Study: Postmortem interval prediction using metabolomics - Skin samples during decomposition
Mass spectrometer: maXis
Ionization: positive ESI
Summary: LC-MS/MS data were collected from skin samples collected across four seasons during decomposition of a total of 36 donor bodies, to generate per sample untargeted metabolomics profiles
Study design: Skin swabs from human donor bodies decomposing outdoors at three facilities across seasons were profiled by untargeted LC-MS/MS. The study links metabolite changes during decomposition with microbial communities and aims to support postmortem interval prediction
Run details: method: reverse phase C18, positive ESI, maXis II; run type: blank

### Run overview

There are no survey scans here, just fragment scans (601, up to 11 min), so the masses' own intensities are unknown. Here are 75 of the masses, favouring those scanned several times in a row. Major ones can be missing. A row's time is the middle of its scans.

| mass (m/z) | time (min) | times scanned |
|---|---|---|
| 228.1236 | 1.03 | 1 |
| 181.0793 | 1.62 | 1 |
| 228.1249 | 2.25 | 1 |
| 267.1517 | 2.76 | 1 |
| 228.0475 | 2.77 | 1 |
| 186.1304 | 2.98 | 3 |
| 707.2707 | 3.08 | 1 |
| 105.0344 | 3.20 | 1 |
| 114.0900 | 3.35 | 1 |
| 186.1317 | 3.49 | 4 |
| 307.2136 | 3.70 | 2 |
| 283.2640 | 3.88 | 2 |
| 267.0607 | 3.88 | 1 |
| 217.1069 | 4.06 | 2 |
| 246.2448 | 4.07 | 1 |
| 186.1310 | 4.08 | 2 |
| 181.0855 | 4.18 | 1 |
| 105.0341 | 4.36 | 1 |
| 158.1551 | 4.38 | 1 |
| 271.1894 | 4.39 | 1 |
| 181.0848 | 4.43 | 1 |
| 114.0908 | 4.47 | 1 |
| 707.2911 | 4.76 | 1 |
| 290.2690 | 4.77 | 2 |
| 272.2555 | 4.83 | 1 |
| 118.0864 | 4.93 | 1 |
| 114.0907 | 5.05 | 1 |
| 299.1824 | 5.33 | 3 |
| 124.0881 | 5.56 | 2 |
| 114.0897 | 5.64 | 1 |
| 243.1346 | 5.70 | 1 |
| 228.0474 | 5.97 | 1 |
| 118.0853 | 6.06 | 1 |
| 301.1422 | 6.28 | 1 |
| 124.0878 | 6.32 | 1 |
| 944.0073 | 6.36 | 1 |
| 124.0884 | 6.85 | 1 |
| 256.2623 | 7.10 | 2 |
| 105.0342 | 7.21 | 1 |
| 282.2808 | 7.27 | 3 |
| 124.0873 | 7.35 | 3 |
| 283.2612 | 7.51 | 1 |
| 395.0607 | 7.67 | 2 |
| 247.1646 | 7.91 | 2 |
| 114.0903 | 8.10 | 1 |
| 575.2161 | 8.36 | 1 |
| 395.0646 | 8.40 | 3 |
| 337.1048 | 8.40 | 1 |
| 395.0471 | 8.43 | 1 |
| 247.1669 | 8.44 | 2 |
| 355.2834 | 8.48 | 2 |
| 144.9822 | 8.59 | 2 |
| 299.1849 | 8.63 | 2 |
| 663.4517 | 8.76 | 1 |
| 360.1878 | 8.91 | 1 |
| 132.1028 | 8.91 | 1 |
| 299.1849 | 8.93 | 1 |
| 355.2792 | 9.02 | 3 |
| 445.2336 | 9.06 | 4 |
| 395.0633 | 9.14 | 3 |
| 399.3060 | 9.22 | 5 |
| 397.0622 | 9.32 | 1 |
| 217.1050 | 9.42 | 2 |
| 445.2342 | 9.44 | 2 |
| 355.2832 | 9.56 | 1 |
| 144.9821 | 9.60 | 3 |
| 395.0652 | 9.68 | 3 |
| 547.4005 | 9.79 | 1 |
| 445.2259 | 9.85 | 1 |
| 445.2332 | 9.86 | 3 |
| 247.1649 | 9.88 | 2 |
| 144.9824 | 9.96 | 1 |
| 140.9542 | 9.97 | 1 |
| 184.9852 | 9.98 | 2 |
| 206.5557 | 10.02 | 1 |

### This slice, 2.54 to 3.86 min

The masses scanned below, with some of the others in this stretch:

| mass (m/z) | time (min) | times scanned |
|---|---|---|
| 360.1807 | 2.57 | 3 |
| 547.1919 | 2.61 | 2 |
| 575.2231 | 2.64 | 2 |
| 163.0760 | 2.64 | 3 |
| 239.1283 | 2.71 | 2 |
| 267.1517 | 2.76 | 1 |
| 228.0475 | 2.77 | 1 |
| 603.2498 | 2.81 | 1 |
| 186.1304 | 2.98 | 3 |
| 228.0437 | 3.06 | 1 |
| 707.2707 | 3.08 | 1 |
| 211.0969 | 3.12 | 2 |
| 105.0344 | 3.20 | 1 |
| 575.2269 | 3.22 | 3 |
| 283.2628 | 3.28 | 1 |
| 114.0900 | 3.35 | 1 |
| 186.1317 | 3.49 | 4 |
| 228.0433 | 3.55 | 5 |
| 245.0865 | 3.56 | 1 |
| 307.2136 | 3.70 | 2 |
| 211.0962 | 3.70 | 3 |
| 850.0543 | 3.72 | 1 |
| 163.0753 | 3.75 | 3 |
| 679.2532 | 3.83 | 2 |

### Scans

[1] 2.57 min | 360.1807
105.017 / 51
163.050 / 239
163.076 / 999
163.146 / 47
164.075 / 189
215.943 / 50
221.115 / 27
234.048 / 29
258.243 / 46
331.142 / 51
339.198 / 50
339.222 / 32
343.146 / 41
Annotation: Likely Di(propylene glycol) dibenzoate, CC(COCC(C)OC(=O)c1ccccc1)OC(=O)c1ccccc1 or a close isomer (C20H22O5, [M+NH4]+). Class: Benzene and substituted derivatives. A better scan would help confirm this.
Possible structures for C20H22O5 [M+NH4]+ (probability): Di(propylene glycol) dibenzoate, CC(COCC(C)OC(=O)c1ccccc1)OC(=O)c1ccccc1, p=46%; 2-(2-benzoyloxypropoxy)propyl benzoate, CC(COC(=O)c1ccccc1)OCC(C)OC(=O)c1ccccc1, p=19%; 2-(1-benzoyloxypropan-2-yloxy)propyl benzoate, CC(COC(=O)c1ccccc1)OC(C)COC(=O)c1ccccc1, p=9%; 3-(3-benzoyloxypropoxy)propyl benzoate, O=C(OCCCOCCCOC(=O)c1ccccc1)c1ccccc1, p=8%; other, p=18%
Annotated peaks: 163.076 = C10H11O2+; 105.017 = C3H5O4+

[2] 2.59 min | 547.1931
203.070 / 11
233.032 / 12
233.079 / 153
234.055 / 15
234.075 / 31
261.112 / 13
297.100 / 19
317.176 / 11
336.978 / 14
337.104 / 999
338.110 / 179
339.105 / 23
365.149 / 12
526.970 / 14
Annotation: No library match. Formula candidates: C29H32NaO9+ 0.21.

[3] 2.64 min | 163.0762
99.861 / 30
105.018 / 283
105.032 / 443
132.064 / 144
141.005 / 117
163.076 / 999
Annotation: Best ion formula, uncertain: C10H11O2+.

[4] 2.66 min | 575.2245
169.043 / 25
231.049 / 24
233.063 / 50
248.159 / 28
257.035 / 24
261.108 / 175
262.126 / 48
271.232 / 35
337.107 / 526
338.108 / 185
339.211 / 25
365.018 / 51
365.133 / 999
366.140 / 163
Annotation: C31H36NaO9+; most likely C31H36O9 as [M+Na]+. No structure assigned.
Annotated peaks: 365.133 = C20H22NaO5+; 261.108 = C13H18NaO4+

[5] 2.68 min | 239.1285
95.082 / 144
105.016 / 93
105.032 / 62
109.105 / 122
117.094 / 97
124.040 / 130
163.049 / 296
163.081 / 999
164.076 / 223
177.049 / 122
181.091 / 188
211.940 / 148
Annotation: Ion formula C13H19O4+; adduct and structure open. A better scan would help confirm this. Some main peaks are unassigned, so the spectrum may be mixed.

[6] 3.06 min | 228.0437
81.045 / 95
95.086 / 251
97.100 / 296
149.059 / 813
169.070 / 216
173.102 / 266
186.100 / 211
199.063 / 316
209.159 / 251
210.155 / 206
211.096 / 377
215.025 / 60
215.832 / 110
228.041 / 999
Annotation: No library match. No formula scored well. Low-mass fragments fit 95.086 C7H11+.

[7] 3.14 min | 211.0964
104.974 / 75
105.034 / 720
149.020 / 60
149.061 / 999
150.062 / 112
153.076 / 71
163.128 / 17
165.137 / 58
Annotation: Likely 2-(2-Hydroxyethoxy)ethyl benzoate, O=C(OCCOCCO)c1ccccc1 (C11H14O4, [M+H]+). Class: Benzene and substituted derivatives.
Possible structures for C11H14O4 [M+H]+ (probability): 2-(2-Hydroxyethoxy)ethyl benzoate, O=C(OCCOCCO)c1ccccc1, p=75%; other, p=25%
Annotated peaks: 149.061 = C9H9O2+ (*CCOC(=O)c1ccccc1); 105.034 = C7H5O+ benzoyl

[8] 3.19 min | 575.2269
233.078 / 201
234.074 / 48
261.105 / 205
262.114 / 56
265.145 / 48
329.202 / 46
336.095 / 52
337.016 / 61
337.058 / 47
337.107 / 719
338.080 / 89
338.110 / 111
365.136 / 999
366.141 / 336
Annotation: C31H36NaO9+; most likely C31H36O9 as [M+Na]+. No structure assigned.
Annotated peaks: 337.058 = C15H13O9+; 265.145 = C15H21O4+; 233.078 = C11H14NaO4+

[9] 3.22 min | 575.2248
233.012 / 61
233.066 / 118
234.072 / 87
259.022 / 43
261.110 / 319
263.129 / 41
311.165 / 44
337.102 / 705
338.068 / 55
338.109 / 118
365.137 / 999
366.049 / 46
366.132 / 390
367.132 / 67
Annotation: C31H36NaO9+; most likely C31H36O9 as [M+Na]+. No structure assigned. A better scan would help confirm this.
Annotated peaks: 367.132 = C23H20NaO3+; 337.102 = C18H18NaO5+; 263.129 = C15H19O4+

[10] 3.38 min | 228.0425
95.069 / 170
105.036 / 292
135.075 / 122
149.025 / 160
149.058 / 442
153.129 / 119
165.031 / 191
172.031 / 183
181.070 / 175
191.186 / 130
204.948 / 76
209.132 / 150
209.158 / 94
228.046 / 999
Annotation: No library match. Formula candidates: C8H10N3O3S+ 0.12.

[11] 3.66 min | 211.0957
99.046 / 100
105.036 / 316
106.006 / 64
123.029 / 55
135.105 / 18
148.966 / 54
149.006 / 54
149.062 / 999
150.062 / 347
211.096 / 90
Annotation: Ion formula C11H15O4+; adduct and structure open. A better scan would help confirm this. Some main peaks are unassigned, so the spectrum may be mixed.

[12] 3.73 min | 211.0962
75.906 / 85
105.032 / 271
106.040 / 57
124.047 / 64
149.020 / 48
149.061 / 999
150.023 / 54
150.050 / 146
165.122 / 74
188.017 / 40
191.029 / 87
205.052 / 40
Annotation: Likely 2-(2-Hydroxyethoxy)ethyl benzoate, O=C(OCCOCCO)c1ccccc1 (C11H14O4, [M+H]+). Class: Benzene and substituted derivatives. A better scan would help confirm this.
Possible structures for C11H14O4 [M+H]+ (probability): 2-(2-Hydroxyethoxy)ethyl benzoate, O=C(OCCOCCO)c1ccccc1, p=71%; other, p=29%
Annotated peaks: 149.061 = C9H9O2+ (*CCOC(=O)c1ccccc1); 105.032 = C7H5O+ benzoyl

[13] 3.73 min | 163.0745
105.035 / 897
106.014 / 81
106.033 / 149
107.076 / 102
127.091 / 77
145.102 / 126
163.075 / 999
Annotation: Ion formula C10H11O2+; adduct and structure open. A better scan would help confirm this.
Possible structures for C10H10O2 [M+H]+ (probability): Benzoylacetone, CC(=O)CC(=O)c1ccccc1, p=44%; Allyl benzoate, C=CCOC(=O)c1ccccc1, p=9%; other, p=47%
Annotated peaks: 163.075 = C10H11O2+ precursor; 105.035 = C7H5O+ (loss of C3H6O)

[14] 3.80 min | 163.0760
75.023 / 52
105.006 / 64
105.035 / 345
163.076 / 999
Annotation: Best ion formula, uncertain: C10H11O2+.
Possible structures for C10H10O2 [M+H]+ (probability): 3-methyl-2,4-benzodioxepine, CC1OC=c2ccccc2=CO1, p=40%; 1-hexa-1,3,5-triynoxybutan-2-ol, C#CC#CC#COCC(O)CC, p=4%; other, p=56%
Annotated peaks: 163.076 = C10H11O2+ precursor; 105.035 = C7H5O+ (loss of C3H6O)

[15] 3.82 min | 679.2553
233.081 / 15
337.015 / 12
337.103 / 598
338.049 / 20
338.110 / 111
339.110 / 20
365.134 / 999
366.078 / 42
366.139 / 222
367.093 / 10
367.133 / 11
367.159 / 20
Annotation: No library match. Formula candidates: C33H43O15+ 0.34; C31H44NaO15+ 0.11.

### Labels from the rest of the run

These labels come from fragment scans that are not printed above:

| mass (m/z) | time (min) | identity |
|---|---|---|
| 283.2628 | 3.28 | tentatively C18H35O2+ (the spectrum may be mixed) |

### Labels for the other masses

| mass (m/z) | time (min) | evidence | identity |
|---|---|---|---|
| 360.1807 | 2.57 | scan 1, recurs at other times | likely Di(propylene glycol) dibenzoate or an isomer, C20H22O5 [M+NH4]+, usually a lab contaminant (perhaps background, or a peak's tail) |
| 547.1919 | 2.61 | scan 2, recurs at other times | unassigned (perhaps background, or a peak's tail) |
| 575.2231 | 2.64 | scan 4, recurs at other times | probably C31H36O9 [M+Na]+ (perhaps background, or a peak's tail) |
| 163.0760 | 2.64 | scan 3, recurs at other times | tentatively C10H11O2+ (perhaps background, or a peak's tail) |
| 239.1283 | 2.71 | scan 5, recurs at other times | probably C13H19O4+ (the spectrum may be mixed) (perhaps background, or a peak's tail) |
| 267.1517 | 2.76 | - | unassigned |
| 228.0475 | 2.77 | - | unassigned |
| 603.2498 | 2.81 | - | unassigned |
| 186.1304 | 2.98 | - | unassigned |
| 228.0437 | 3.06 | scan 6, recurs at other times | unassigned (perhaps background, or a peak's tail) |
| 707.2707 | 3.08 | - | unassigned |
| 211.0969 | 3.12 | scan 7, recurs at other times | likely 2-(2-Hydroxyethoxy)ethyl benzoate, C11H14O4 [M+H]+, usually a lab contaminant (perhaps background, or a peak's tail) |
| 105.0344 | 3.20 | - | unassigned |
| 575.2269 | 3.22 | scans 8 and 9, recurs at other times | probably C31H36O9 [M+Na]+ (perhaps background, or a peak's tail) |
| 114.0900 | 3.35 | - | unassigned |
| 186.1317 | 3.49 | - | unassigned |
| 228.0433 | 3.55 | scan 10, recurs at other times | unassigned (perhaps background, or a peak's tail) |
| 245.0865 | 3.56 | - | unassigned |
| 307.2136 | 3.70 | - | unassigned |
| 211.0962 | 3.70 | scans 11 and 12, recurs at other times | likely 2-(2-Hydroxyethoxy)ethyl benzoate, C11H14O4 [M+H]+, usually a lab contaminant (perhaps background, or a peak's tail) |
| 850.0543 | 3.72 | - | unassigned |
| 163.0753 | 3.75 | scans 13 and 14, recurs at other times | probably C10H11O2+ (perhaps background, or a peak's tail) |
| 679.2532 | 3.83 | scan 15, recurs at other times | unassigned (perhaps background, or a peak's tail) |